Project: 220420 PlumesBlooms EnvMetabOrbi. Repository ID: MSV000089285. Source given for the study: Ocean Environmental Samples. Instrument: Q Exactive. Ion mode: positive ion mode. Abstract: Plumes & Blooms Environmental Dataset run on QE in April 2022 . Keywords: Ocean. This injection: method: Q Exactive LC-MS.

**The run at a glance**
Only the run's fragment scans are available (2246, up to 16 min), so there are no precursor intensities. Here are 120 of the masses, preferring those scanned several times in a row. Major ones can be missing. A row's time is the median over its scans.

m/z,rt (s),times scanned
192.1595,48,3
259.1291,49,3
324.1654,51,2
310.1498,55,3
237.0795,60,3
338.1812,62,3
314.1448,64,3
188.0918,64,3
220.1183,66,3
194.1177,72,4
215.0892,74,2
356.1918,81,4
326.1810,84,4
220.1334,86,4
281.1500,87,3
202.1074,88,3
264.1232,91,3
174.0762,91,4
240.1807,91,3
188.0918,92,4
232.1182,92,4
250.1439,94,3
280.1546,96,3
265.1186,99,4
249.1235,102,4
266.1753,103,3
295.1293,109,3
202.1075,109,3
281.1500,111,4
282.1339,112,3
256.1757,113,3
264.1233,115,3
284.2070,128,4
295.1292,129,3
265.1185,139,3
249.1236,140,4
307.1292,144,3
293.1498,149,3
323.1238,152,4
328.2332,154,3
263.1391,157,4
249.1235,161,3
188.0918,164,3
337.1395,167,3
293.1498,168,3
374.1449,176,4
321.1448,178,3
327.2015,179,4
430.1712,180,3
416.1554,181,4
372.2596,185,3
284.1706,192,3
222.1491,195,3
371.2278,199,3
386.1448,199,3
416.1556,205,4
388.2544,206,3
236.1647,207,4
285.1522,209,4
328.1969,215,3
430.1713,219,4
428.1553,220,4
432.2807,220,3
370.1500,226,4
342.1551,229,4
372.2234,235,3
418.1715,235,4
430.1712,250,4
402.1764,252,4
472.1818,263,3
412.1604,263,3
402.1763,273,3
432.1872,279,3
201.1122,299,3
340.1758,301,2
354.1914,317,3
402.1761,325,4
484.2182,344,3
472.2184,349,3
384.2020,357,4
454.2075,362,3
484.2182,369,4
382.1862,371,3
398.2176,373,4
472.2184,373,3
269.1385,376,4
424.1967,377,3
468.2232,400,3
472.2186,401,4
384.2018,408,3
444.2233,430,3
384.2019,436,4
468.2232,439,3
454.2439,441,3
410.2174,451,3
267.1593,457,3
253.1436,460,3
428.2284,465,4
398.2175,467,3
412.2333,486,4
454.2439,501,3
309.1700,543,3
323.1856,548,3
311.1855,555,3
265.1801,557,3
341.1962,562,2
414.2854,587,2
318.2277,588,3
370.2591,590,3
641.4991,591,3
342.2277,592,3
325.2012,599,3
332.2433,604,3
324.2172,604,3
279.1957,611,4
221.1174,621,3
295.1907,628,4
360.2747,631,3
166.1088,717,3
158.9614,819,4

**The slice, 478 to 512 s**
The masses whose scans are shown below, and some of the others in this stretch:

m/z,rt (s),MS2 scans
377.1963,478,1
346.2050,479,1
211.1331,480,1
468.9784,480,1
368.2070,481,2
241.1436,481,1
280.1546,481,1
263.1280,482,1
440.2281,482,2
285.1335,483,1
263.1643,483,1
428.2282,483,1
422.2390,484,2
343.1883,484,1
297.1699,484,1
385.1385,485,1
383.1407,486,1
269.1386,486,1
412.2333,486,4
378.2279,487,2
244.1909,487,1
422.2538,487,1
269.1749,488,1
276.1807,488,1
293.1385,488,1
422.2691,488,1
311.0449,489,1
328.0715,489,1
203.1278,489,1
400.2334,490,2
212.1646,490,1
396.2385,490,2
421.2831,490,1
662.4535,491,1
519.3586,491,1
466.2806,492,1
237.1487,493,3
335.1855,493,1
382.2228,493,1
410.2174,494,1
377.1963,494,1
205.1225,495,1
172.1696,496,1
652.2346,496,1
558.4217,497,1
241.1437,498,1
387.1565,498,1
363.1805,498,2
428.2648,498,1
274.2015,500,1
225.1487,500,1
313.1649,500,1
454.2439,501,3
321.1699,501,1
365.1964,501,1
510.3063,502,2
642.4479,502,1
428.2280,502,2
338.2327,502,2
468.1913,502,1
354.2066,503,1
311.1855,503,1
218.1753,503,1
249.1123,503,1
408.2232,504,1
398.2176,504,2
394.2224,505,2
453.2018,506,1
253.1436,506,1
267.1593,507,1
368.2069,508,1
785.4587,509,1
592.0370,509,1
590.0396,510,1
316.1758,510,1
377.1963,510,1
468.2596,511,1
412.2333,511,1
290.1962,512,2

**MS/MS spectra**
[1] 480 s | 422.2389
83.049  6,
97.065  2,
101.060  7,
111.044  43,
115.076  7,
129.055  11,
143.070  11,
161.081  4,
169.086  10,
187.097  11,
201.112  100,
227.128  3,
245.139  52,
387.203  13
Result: Ion C19H36NO9+, likely [M+NH4]+ of C19H32O9; structure open. Confidence 0.98.
Peak assignments:
- 83.049: C5H7O+
- 101.060: C5H9O2+
- 111.044: C6H7O2+
- 115.076: C6H11O2+
- 129.055: C6H9O3+
- 143.070: C7H11O3+
- 169.086: C9H13O3+
- 187.097: C9H15O4+
- 201.112: C10H17O4+
- 245.139: C12H21O5+
- 387.203: C19H31O8+ (H2O + NH3 lost)

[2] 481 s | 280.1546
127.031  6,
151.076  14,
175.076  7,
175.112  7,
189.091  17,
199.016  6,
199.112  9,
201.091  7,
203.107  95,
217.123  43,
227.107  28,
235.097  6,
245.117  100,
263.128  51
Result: Ion C15H22NO4+, likely [M+NH4]+ of C15H18O4; structure open. Confidence 0.99.
Peak assignments:
- 151.076: C9H11O2+
- 175.076: C11H11O2+
- 175.112: C12H15O+
- 189.091: C12H13O2+ (C3H9NO2 lost)
- 199.112: C14H15O+
- 201.091: C13H13O2+
- 203.107: C13H15O2+ (C2H7NO2 lost)
- 217.123: C14H17O2+ (CH5NO2 lost)
- 227.107: C15H15O2+ (2 H2O + NH3 lost)
- 235.097: C13H15O4+ (C2H7N lost)
- 245.117: C15H17O3+ (H2O + NH3 lost)
- 263.128: C15H19O4+ (NH3 lost)

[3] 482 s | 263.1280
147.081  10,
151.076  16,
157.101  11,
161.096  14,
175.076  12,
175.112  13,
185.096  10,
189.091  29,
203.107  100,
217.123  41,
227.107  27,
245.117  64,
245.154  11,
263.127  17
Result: Elutes with scan 2, and the two masses fit one molecule, C15H18O4, as [M+NH4]+ there and [M+H]+ here. So this ion is probably C15H19O4+.
Peak assignments:
- 147.081: C10H11O+
- 151.076: C9H11O2+
- 157.101: C12H13+
- 161.096: C11H13O+
- 175.076: C11H11O2+ (C4H8O2 lost)
- 175.112: C12H15O+ (C3H4O3 lost)
- 185.096: C13H13O+ (C2H6O3 lost)
- 189.091: C12H13O2+ (C3H6O2 lost)
- 203.107: C13H15O2+ (C2H4O2 lost)
- 217.123: C14H17O2+ (CH2O2 lost)
- 227.107: C15H15O2+ (2 H2O lost)
- 245.117: C15H17O3+ (H2O lost)
- 263.127: C15H19O4+ precursor

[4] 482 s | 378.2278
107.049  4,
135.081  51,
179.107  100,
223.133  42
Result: Composition C21H32NO5+; not identified further. Confidence 1.00. Class: Benzene and substituted derivatives.
Peak assignments:
- 107.049: C7H7O+
- 135.081: C9H11O+
- 179.107: C11H15O2+
- 223.133: C13H19O3+

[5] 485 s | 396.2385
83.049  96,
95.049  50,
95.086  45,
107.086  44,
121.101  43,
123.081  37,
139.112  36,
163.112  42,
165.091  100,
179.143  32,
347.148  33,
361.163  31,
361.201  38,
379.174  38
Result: Composition C21H34NO6+; not identified further. Confidence 1.00.
Peak assignments:
- 83.049: C5H7O+
- 95.049: C6H7O+
- 95.086: C7H11+
- 107.086: C8H11+
- 121.101: C9H13+
- 123.081: C8H11O+
- 139.112: C9H15O+
- 163.112: C11H15O+
- 165.091: C10H13O2+
- 179.143: C12H19O+
- 361.201: C21H29O5+ (H2O + NH3 lost)

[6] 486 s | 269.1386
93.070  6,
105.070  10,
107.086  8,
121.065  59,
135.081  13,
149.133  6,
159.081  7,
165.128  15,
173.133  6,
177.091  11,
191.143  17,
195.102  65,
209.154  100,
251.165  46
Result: Ion C14H21O5+, likely [M+H]+ of C14H20O5; structure open. Confidence 0.90.
Peak assignments:
- 93.070: C7H9+
- 105.070: C8H9+
- 107.086: C8H11+
- 121.065: C8H9O+
- 135.081: C9H11O+
- 149.133: C11H17+
- 159.081: C11H11O+
- 165.128: C11H17O+
- 173.133: C13H17+ (CH4O5 lost)
- 177.091: C11H13O2+ (C3H8O3 lost)
- 191.143: C13H19O+ (CH2O4 lost)
- 195.102: C11H15O3+ (C3H6O2 lost)

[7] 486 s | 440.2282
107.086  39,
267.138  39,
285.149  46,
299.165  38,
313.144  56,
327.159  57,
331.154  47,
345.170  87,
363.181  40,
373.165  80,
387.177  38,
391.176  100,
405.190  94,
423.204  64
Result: Ion C22H34NO8+, likely [M+NH4]+ of C22H30O8; structure open. Confidence 0.94.
Peak assignments:
- 107.086: C8H11+
- 299.165: C19H23O3+
- 313.144: C19H21O4+
- 327.159: C20H23O4+
- 331.154: C19H23O5+
- 345.170: C20H25O5+
- 363.181: C20H27O6+ (C2H7NO2 lost)
- 373.165: C21H25O6+
- 391.176: C21H27O7+

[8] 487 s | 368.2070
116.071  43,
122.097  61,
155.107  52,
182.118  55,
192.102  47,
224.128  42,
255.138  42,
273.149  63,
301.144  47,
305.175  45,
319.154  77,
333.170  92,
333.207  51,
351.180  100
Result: Composition C19H30NO6+; not identified further. Confidence 1.00.
Peak assignments:
- 155.107: C9H15O2+
- 182.118: C10H16NO2+
- 192.102: C11H14NO2+
- 224.128: C12H18NO3+
- 255.138: C17H19O2+
- 273.149: C17H21O3+
- 301.144: C18H21O4+
- 305.175: C18H25O4+ (CH5NO2 lost)
- 319.154: C18H23O5+
- 333.170: C19H25O5+ (H2O + NH3 lost)
- 351.180: C19H27O6+ (NH3 lost)

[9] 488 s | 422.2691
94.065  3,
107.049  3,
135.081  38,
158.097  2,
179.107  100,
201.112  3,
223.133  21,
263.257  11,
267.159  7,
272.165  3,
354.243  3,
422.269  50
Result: Tentative composition C27H36NO3+. Confidence 0.55.
Peak assignments:
- 135.081: C9H11O+
- 179.107: C11H15O2+
- 223.133: C13H19O3+
- 422.269: C27H36NO3+ precursor

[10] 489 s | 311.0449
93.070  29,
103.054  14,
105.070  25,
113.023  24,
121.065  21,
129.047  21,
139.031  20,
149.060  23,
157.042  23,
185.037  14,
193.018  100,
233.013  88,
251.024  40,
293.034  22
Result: Ion C12H17Cl2O5+, likely [M+H]+ of C12H16Cl2O5; structure open. Confidence 0.84.
Peak assignments:
- 93.070: C7H9+
- 103.054: C8H7+
- 105.070: C8H9+
- 113.023: C5H5O3+
- 121.065: C8H9O+
- 129.047: C7H10Cl+
- 139.031: C8H8Cl+
- 149.060: C9H9O2+
- 157.042: C8H10ClO+
- 185.037: C9H10ClO2+
- 193.018: C8H11Cl2O+
- 233.013: C10H11Cl2O2+ (C2H6O3 lost)
- 251.024: C10H13Cl2O3+ (C2H4O2 lost)
- 293.034: C12H15Cl2O4+ (H2O lost)

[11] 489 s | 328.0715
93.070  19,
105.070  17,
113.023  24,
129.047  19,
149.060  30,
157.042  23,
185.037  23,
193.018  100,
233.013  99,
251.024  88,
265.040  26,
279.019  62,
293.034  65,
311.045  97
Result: Elutes with scan 10, and the two masses fit one molecule, C12H16Cl2O5, as [M+H]+ there and [M+NH4]+ here. From this scan alone: Reads as metal adduct ion. Confidence 0.64.

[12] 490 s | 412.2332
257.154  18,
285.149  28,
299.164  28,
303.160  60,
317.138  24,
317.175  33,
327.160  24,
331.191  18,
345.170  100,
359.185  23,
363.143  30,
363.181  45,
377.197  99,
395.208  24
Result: Ion C21H34NO7+, likely [M+NH4]+ of C21H30O7; structure open. Confidence 0.98.
Peak assignments:
- 285.149: C18H21O3+
- 299.164: C19H23O3+
- 303.160: C18H23O4+
- 317.138: C18H21O5+
- 317.175: C19H25O4+
- 327.160: C20H23O4+
- 331.191: C20H27O4+
- 345.170: C20H25O5+
- 359.185: C21H27O5+ (2 H2O + NH3 lost)
- 363.181: C20H27O6+
- 377.197: C21H29O6+ (H2O + NH3 lost)
- 395.208: C21H31O7+ (NH3 lost)

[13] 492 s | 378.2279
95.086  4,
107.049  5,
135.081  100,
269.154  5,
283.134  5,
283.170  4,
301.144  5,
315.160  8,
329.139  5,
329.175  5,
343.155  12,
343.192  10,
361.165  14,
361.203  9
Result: Ion C21H32NO5+, likely [M+NH4]+ of C21H28O5; structure open. Confidence 0.97.
Peak assignments:
- 95.086: C7H11+
- 107.049: C7H7O+
- 135.081: C9H11O+
- 269.154: C18H21O2+
- 283.134: C18H19O3+
- 283.170: C19H23O2+
- 301.144: C18H21O4+
- 315.160: C19H23O4+
- 329.175: C20H25O4+
- 343.192: C21H27O4+ (H2O + NH3 lost)

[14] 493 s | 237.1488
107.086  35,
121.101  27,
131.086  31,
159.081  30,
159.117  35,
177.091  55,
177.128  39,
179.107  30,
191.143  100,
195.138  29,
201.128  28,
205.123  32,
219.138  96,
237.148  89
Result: Ion C14H21O3+, likely [M+H]+ of C14H20O3; structure open. Confidence 0.84.
Peak assignments:
- 107.086: C8H11+
- 121.101: C9H13+
- 131.086: C10H11+
- 159.081: C11H11O+
- 159.117: C12H15+ (C2H6O3 lost)
- 177.091: C11H13O2+ (C3H8O lost)
- 177.128: C12H17O+ (C2H4O2 lost)
- 179.107: C11H15O2+ (C3H6O lost)
- 191.143: C13H19O+ (CH2O2 lost)
- 195.138: C12H19O2+ (C2H2O lost)
- 201.128: C14H17O+ (2 H2O lost)
- 205.123: C13H17O2+ (CH4O lost)
- 219.138: C14H19O2+ (H2O lost)
- 237.148: C14H21O3+ precursor
Possible structures for C14H20O3 [M+H]+ (probability):
- CC(=O)C=C(C)C12OOC(C=C1C)CC2(C)C, p=18%
- foedanolide, CCCCC1C(=O)C(C)=C(C)C12CCC(=O)O2, p=4%
- none of these, p=78%

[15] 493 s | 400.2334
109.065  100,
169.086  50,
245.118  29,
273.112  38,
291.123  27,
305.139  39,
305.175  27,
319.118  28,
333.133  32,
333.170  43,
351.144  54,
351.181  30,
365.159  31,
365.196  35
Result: Ion C20H34NO7+, likely [M+NH4]+ of C20H30O7; structure open. Confidence 0.96.
Peak assignments:
- 109.065: C7H9O+
- 169.086: C9H13O3+
- 305.139: C17H21O5+
- 305.175: C18H25O4+
- 333.170: C19H25O5+
- 351.181: C19H27O6+
- 365.196: C20H29O6+ (H2O + NH3 lost)

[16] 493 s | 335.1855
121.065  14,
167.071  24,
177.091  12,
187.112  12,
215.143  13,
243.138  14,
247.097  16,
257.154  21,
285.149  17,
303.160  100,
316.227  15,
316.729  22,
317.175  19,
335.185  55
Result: Composition C19H27O5+; not identified further. Confidence 1.00.
Peak assignments:
- 121.065: C8H9O+
- 167.071: C9H11O3+
- 177.091: C11H13O2+
- 187.112: C13H15O+
- 215.143: C15H19O+
- 243.138: C16H19O2+ (C3H8O3 lost)
- 247.097: C14H15O4+ (C5H12O lost)
- 257.154: C17H21O2+ (C2H6O3 lost)
- 285.149: C18H21O3+
- 303.160: C18H23O4+ (CH4O lost)
- 317.175: C19H25O4+ (H2O lost)
- 335.185: C19H27O5+ precursor

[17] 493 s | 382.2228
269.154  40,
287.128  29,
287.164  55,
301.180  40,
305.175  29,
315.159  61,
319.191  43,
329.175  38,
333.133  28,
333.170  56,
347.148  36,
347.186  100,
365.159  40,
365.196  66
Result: Ion C20H32NO6+, likely [M+NH4]+ of C20H28O6; structure open. Confidence 0.98.
Peak assignments:
- 269.154: C18H21O2+
- 287.128: C17H19O4+
- 287.164: C18H23O3+
- 301.180: C19H25O3+
- 305.175: C18H25O4+ (C2H7NO2 lost)
- 315.159: C19H23O4+
- 319.191: C19H27O4+ (CH5NO2 lost)
- 329.175: C20H25O4+ (2 H2O + NH3 lost)
- 333.170: C19H25O5+
- 347.186: C20H27O5+ (H2O + NH3 lost)
- 365.196: C20H29O6+ (NH3 lost)

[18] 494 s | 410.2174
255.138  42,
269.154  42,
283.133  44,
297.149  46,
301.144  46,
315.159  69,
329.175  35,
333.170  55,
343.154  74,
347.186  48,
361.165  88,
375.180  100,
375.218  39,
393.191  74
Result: Ion C21H32NO7+, likely [M+NH4]+ of C21H28O7; structure open. Confidence 0.97.
Peak assignments:
- 269.154: C18H21O2+
- 283.133: C18H19O3+
- 297.149: C19H21O3+
- 301.144: C18H21O4+
- 315.159: C19H23O4+
- 329.175: C20H25O4+
- 333.170: C19H25O5+ (C2H7NO2 lost)
- 343.154: C20H23O5+
- 347.186: C20H27O5+ (CH5NO2 lost)
- 361.165: C20H25O6+
- 375.180: C21H27O6+ (H2O + NH3 lost)
- 393.191: C21H29O7+ (NH3 lost)

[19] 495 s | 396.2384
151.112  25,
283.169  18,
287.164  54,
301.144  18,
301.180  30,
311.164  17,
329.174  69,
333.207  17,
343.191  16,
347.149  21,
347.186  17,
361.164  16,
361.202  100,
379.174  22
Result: Ion C21H34NO6+, likely [M+NH4]+ of C21H30O6; structure open. Confidence 0.96.
Peak assignments:
- 151.112: C10H15O+
- 283.169: C19H23O2+
- 287.164: C18H23O3+
- 301.144: C18H21O4+
- 301.180: C19H25O3+
- 311.164: C20H23O3+
- 329.174: C20H25O4+
- 333.207: C20H29O4+ (CH5NO2 lost)
- 343.191: C21H27O4+ (2 H2O + NH3 lost)
- 347.186: C20H27O5+
- 361.202: C21H29O5+ (H2O + NH3 lost)

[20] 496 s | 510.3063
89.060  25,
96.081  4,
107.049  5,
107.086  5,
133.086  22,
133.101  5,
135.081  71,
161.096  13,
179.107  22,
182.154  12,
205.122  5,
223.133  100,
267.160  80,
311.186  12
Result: Tentatively CC(C)(c1ccc(OCCOCCOCCO)cc1)c1ccc(OCCOCCOCCO)cc1 or a related isomer (C27H40O8, [M+NH4]+). Confidence 0.51.
Peak assignments:
- 107.049: C7H7O+
- 107.086: C8H11+
- 133.101: C10H13+
- 135.081: C9H11O+
- 161.096: C11H13O+
- 179.107: C11H15O2+
- 182.154: C11H20NO+
- 205.122: C13H17O2+
- 223.133: C13H19O3+
- 267.160: C15H23O4+
- 311.186: C17H27O5+
Possible structures for C27H40O8 [M+NH4]+ (probability):
- CC(C)(c1ccc(OCCOCCOCCO)cc1)c1ccc(OCCOCCOCCO)cc1, p=35%
- none of these, p=65%

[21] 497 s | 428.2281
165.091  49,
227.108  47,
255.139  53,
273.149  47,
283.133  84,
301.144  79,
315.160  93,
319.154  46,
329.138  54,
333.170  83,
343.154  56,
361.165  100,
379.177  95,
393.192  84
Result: Ion C21H34NO8+, likely [M+NH4]+ of C21H30O8; structure open. Confidence 0.96.
Peak assignments:
- 165.091: C10H13O2+
- 227.108: C15H15O2+
- 283.133: C18H19O3+
- 301.144: C18H21O4+
- 315.160: C19H23O4+
- 319.154: C18H23O5+
- 329.138: C19H21O5+
- 333.170: C19H25O5+
- 343.154: C20H23O5+
- 361.165: C20H25O6+
- 393.192: C21H29O7+ (H2O + NH3 lost)

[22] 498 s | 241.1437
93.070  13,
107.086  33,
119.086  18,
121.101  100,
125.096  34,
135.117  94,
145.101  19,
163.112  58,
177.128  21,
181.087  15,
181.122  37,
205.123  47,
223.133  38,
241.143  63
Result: Ion C13H21O4+, likely [M+H]+ of C13H20O4; structure open. Confidence 0.96.
Peak assignments:
- 93.070: C7H9+
- 107.086: C8H11+
- 119.086: C9H11+
- 121.101: C9H13+
- 125.096: C8H13O+
- 135.117: C10H15+
- 145.101: C11H13+
- 163.112: C11H15O+ (C2H6O3 lost)
- 177.128: C12H17O+ (CH2O2 + H2O lost)
- 181.087: C10H13O3+ (C3H8O lost)
- 181.122: C11H17O2+ (C2H4O2 lost)
- 205.123: C13H17O2+ (2 H2O lost)
- 223.133: C13H19O3+ (H2O lost)
- 241.143: C13H21O4+ precursor

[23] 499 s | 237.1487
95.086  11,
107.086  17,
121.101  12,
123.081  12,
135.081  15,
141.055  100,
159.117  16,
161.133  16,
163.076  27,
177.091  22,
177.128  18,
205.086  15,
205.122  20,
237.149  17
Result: Composition C14H21O3+; not identified further. Confidence 1.00.
Peak assignments:
- 95.086: C7H11+
- 107.086: C8H11+
- 121.101: C9H13+
- 123.081: C8H11O+
- 135.081: C9H11O+
- 141.055: C7H9O3+ (C7H12 lost)
- 159.117: C12H15+ (C2H6O3 lost)
- 161.133: C12H17+ (C2H4O3 lost)
- 163.076: C10H11O2+ (C4H10O lost)
- 177.091: C11H13O2+ (C3H8O lost)
- 177.128: C12H17O+ (C2H4O2 lost)
- 205.122: C13H17O2+ (CH4O lost)
- 237.149: C14H21O3+ precursor

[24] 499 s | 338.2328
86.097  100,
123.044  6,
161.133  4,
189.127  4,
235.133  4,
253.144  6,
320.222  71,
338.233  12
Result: Ion C19H32NO4+, likely [M+H]+ of C19H31NO4; structure open. Confidence 0.83.
Peak assignments:
- 86.097: C5H12N+
- 123.044: C7H7O2+
- 253.144: C14H21O4+ (C5H11N lost)
- 320.222: C19H30NO3+ (H2O lost)
- 338.233: C19H32NO4+ precursor

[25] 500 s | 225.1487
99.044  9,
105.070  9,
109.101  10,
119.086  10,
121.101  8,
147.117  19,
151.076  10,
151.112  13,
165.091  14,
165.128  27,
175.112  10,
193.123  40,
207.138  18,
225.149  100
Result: Composition C13H21O3+; not identified further. Confidence 1.00.
Peak assignments:
- 99.044: C5H7O2+
- 105.070: C8H9+
- 109.101: C8H13+
- 119.086: C9H11+
- 121.101: C9H13+
- 147.117: C11H15+ (C2H6O3 lost)
- 151.076: C9H11O2+ (C4H10O lost)
- 151.112: C10H15O+ (C3H6O2 lost)
- 165.091: C10H13O2+ (C3H8O lost)
- 165.128: C11H17O+ (C2H4O2 lost)
- 175.112: C12H15O+
- 193.123: C12H17O2+ (CH4O lost)
- 207.138: C13H19O2+ (H2O lost)
- 225.149: C13H21O3+ precursor

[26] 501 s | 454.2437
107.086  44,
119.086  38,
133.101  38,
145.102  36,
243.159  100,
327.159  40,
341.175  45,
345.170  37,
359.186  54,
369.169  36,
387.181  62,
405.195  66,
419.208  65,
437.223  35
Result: Ion C23H36NO8+, likely [M+NH4]+ of C23H32O8; structure open. Confidence 0.94.
Peak assignments:
- 107.086: C8H11+
- 119.086: C9H11+
- 133.101: C10H13+
- 145.102: C11H13+
- 243.159: C13H23O4+
- 327.159: C20H23O4+
- 341.175: C21H25O4+
- 345.170: C20H25O5+
- 359.186: C21H27O5+
- 369.169: C22H25O5+
- 387.181: C22H27O6+

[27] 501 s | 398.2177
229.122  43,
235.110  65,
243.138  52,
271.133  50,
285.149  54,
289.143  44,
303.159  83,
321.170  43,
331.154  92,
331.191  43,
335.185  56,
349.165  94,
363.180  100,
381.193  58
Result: Ion C20H32NO7+, likely [M+NH4]+ of C20H28O7; structure open. Confidence 0.94.
Peak assignments:
- 271.133: C17H19O3+
- 285.149: C18H21O3+
- 289.143: C17H21O4+
- 303.159: C18H23O4+
- 321.170: C18H25O5+ (C2H7NO2 lost)
- 331.154: C19H23O5+
- 335.185: C19H27O5+ (CH5NO2 lost)
- 349.165: C19H25O6+
- 363.180: C20H27O6+ (H2O + NH3 lost)

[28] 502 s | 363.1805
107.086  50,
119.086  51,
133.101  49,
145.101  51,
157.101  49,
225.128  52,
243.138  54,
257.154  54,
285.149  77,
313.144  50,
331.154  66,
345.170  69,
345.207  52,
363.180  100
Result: Composition C20H27O6+; not identified further. Confidence 1.00.
Peak assignments:
- 107.086: C8H11+
- 119.086: C9H11+
- 133.101: C10H13+
- 145.101: C11H13+
- 157.101: C12H13+
- 225.128: C16H17O+
- 243.138: C16H19O2+
- 257.154: C17H21O2+
- 285.149: C18H21O3+ (C2H6O3 lost)
- 313.144: C19H21O4+
- 331.154: C19H23O5+ (CH4O lost)
- 345.170: C20H25O5+ (H2O lost)
- 363.180: C20H27O6+ precursor

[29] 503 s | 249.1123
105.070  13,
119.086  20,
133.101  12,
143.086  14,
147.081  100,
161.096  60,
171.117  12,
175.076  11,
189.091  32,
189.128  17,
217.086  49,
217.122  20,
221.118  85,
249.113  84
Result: Composition C14H17O4+; not identified further. Confidence 1.00.
Peak assignments:
- 105.070: C8H9+
- 119.086: C9H11+
- 133.101: C10H13+
- 143.086: C11H11+
- 147.081: C10H11O+
- 161.096: C11H13O+ (C3H4O3 lost)
- 171.117: C13H15+ (CH2O4 lost)
- 175.076: C11H11O2+ (C3H6O2 lost)
- 189.091: C12H13O2+ (C2H4O2 lost)
- 217.086: C13H13O3+ (CH4O lost)
- 221.118: C13H17O3+ (CO lost)
- 249.113: C14H17O4+ precursor

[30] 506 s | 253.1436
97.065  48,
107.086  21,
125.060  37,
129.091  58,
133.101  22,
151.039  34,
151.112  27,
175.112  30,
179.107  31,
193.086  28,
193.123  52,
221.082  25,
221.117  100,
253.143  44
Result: Composition C14H21O4+; not identified further. Confidence 1.00.
Peak assignments:
- 97.065: C6H9O+
- 107.086: C8H11+
- 125.060: C7H9O2+
- 129.091: C7H13O2+
- 133.101: C10H13+
- 151.039: C8H7O3+
- 151.112: C10H15O+
- 175.112: C12H15O+ (C2H6O3 lost)
- 179.107: C11H15O2+ (C3H6O2 lost)
- 193.086: C11H13O3+ (C3H8O lost)
- 193.123: C12H17O2+ (C2H4O2 lost)
- 221.117: C13H17O3+ (CH4O lost)
- 253.143: C14H21O4+ precursor

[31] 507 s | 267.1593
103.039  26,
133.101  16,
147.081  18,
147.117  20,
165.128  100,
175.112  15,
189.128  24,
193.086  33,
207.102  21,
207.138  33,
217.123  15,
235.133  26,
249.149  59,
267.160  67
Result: Composition C15H23O4+; not identified further. Confidence 1.00.
Peak assignments:
- 103.039: C4H7O3+
- 133.101: C10H13+
- 147.081: C10H11O+
- 147.117: C11H15+
- 165.128: C11H17O+
- 175.112: C12H15O+ (C3H8O3 lost)
- 189.128: C13H17O+ (C2H6O3 lost)
- 193.086: C11H13O3+ (C4H10O lost)
- 207.102: C12H15O3+ (C3H8O lost)
- 207.138: C13H19O2+ (C2H4O2 lost)
- 217.123: C14H17O2+
- 235.133: C14H19O3+ (CH4O lost)
- 249.149: C15H21O3+ (H2O lost)
- 267.160: C15H23O4+ precursor

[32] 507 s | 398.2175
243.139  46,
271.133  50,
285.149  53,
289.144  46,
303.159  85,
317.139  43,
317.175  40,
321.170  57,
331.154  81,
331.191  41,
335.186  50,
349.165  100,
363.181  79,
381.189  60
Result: Ion C20H32NO7+, likely [M+NH4]+ of C20H28O7; structure open. Confidence 0.96.
Peak assignments:
- 271.133: C17H19O3+
- 285.149: C18H21O3+
- 289.144: C17H21O4+
- 303.159: C18H23O4+
- 317.139: C18H21O5+
- 317.175: C19H25O4+
- 321.170: C18H25O5+ (C2H7NO2 lost)
- 331.154: C19H23O5+
- 335.186: C19H27O5+ (CH5NO2 lost)
- 349.165: C19H25O6+
- 363.181: C20H27O6+ (H2O + NH3 lost)

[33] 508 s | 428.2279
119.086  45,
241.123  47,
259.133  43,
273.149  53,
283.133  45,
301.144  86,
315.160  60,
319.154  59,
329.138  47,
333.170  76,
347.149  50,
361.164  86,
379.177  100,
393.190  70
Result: Ion C21H34NO8+, likely [M+NH4]+ of C21H30O8; structure open. Confidence 0.95.
Peak assignments:
- 119.086: C9H11+
- 283.133: C18H19O3+
- 301.144: C18H21O4+
- 315.160: C19H23O4+
- 319.154: C18H23O5+
- 329.138: C19H21O5+
- 333.170: C19H25O5+
- 347.149: C19H23O6+
- 361.164: C20H25O6+
- 393.190: C21H29O7+ (H2O + NH3 lost)

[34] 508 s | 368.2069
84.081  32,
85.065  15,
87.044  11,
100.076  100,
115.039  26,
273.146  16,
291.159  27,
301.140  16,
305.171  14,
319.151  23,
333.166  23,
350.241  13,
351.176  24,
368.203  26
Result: Composition C19H30NO6+; not identified further. Confidence 0.94.
Peak assignments:
- 85.065: C5H9O+
- 87.044: C4H7O2+
- 115.039: C5H7O3+
- 291.159: C17H23O4+ (C2H7NO2 lost)
- 368.203: C19H30NO6+ precursor

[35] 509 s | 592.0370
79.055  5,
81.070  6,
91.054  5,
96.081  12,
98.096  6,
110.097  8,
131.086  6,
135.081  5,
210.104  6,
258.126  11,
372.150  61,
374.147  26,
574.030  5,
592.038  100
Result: Fragments with one fitting formula: 135.081 C9H11O+, 131.086 C10H11+, 110.097 C7H12N+, 98.096 C6H12N+, 96.081 C6H10N+, 91.054 C7H7+, 81.070 C6H9+, 79.055 C6H7+.

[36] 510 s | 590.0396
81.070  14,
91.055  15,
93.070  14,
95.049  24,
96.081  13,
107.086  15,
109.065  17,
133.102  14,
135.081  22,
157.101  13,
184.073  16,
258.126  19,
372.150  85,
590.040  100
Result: Fragments with one fitting formula: 157.101 C12H13+, 135.081 C9H11O+, 133.102 C10H13+, 109.065 C7H9O+, 107.086 C8H11+, 96.081 C6H10N+, 95.049 C6H7O+, 93.070 C7H9+, 91.055 C7H7+, 81.070 C6H9+. Often a marker: 91.055 (benzyl or tropylium); isomers are possible.

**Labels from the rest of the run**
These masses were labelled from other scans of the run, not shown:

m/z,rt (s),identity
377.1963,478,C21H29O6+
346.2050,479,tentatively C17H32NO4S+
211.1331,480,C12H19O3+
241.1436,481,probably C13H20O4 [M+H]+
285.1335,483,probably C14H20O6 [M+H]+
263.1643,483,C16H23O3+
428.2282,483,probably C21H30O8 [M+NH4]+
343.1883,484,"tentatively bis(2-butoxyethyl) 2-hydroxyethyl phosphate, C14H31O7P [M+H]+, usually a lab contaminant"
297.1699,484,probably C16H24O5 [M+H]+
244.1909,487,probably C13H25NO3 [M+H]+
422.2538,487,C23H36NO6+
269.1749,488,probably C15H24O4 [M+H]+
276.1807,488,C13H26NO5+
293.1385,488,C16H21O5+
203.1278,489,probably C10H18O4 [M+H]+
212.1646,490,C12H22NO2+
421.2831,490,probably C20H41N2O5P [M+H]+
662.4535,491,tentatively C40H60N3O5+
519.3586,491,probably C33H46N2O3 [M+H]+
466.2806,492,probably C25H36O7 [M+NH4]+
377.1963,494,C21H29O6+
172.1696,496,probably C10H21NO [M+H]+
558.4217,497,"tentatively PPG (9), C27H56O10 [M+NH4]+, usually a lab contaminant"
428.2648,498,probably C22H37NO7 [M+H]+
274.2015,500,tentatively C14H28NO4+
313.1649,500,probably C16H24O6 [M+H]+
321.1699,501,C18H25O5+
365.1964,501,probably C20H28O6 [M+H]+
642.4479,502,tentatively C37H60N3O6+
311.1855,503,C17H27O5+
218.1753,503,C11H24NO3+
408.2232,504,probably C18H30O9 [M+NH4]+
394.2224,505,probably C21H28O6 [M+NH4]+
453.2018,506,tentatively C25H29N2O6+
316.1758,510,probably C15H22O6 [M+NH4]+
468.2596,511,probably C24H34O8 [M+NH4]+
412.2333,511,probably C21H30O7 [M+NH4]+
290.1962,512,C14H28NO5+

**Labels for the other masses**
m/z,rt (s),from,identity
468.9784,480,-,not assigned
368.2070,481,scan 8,C19H30NO6+
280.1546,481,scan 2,probably C15H18O4 [M+NH4]+
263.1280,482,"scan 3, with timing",probably [M+H]+ of the molecule that gives 280.1546 (C15H18O4)
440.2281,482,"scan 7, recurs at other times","probably C22H30O8 [M+NH4]+ (perhaps background, or a peak's tail)"
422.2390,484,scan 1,probably C19H32O9 [M+NH4]+
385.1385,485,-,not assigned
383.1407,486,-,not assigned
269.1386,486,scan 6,probably C14H20O5 [M+H]+
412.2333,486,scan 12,probably C21H30O7 [M+NH4]+
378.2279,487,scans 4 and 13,probably C21H28O5 [M+NH4]+
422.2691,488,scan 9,tentatively C27H36NO3+
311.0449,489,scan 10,probably C12H16Cl2O5 [M+H]+
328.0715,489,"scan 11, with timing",probably [M+NH4]+ of the molecule that gives 311.0449 (C12H16Cl2O5)
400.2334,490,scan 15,"probably C20H30O7 [M+NH4]+, in a PEG-type series, so probably a contaminant"
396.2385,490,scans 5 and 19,probably C21H30O6 [M+NH4]+
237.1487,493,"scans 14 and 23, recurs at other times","probably C14H20O3 [M+H]+ (perhaps background, or a peak's tail)"
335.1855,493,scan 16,C19H27O5+
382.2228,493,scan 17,probably C20H28O6 [M+NH4]+
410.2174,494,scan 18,probably C21H28O7 [M+NH4]+
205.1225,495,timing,probably [M+H-2H2O]+ of the molecule that gives 241.1437 (C13H20O4)
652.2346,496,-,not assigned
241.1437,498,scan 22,probably C13H20O4 [M+H]+
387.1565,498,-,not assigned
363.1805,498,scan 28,C20H27O6+
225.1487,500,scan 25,C13H21O3+
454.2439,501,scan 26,probably C23H32O8 [M+NH4]+
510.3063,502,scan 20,"tentatively CC(C)(c1ccc(OCCOCCOCCO)cc1)c1ccc(OCCOCCOCCO)cc1 or an isomer, C27H40O8 [M+NH4]+, usually a lab contaminant"
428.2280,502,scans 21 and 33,probably C21H30O8 [M+NH4]+
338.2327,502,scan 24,probably C19H31NO4 [M+H]+
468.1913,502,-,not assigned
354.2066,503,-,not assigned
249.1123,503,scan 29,C14H17O4+
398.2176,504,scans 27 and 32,probably C20H28O7 [M+NH4]+
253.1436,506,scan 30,C14H21O4+
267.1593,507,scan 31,C15H23O4+
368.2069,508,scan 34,C19H30NO6+
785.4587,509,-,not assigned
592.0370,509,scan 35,not assigned
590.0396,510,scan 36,not assigned
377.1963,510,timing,probably [M+H-H2O]+ of the molecule that gives 412.2333 (C21H30O7)

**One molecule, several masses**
- At 481 s, 2 masses probably come from one molecule, C15H18O4: 280.1546 [M+NH4]+ and 263.1280 [M+H]+.
- At 489 s, 2 masses probably come from one molecule, C12H16Cl2O5: 311.0449 [M+H]+ and 328.0715 [M+NH4]+.
- At 498 s, 2 masses probably come from one molecule, C13H20O4: 241.1437 [M+H]+ and 205.1225 [M+H-2H2O]+.
- At 511 s, 2 masses probably come from one molecule, C21H30O7: 412.2333 [M+NH4]+ and 377.1963 [M+H-H2O]+.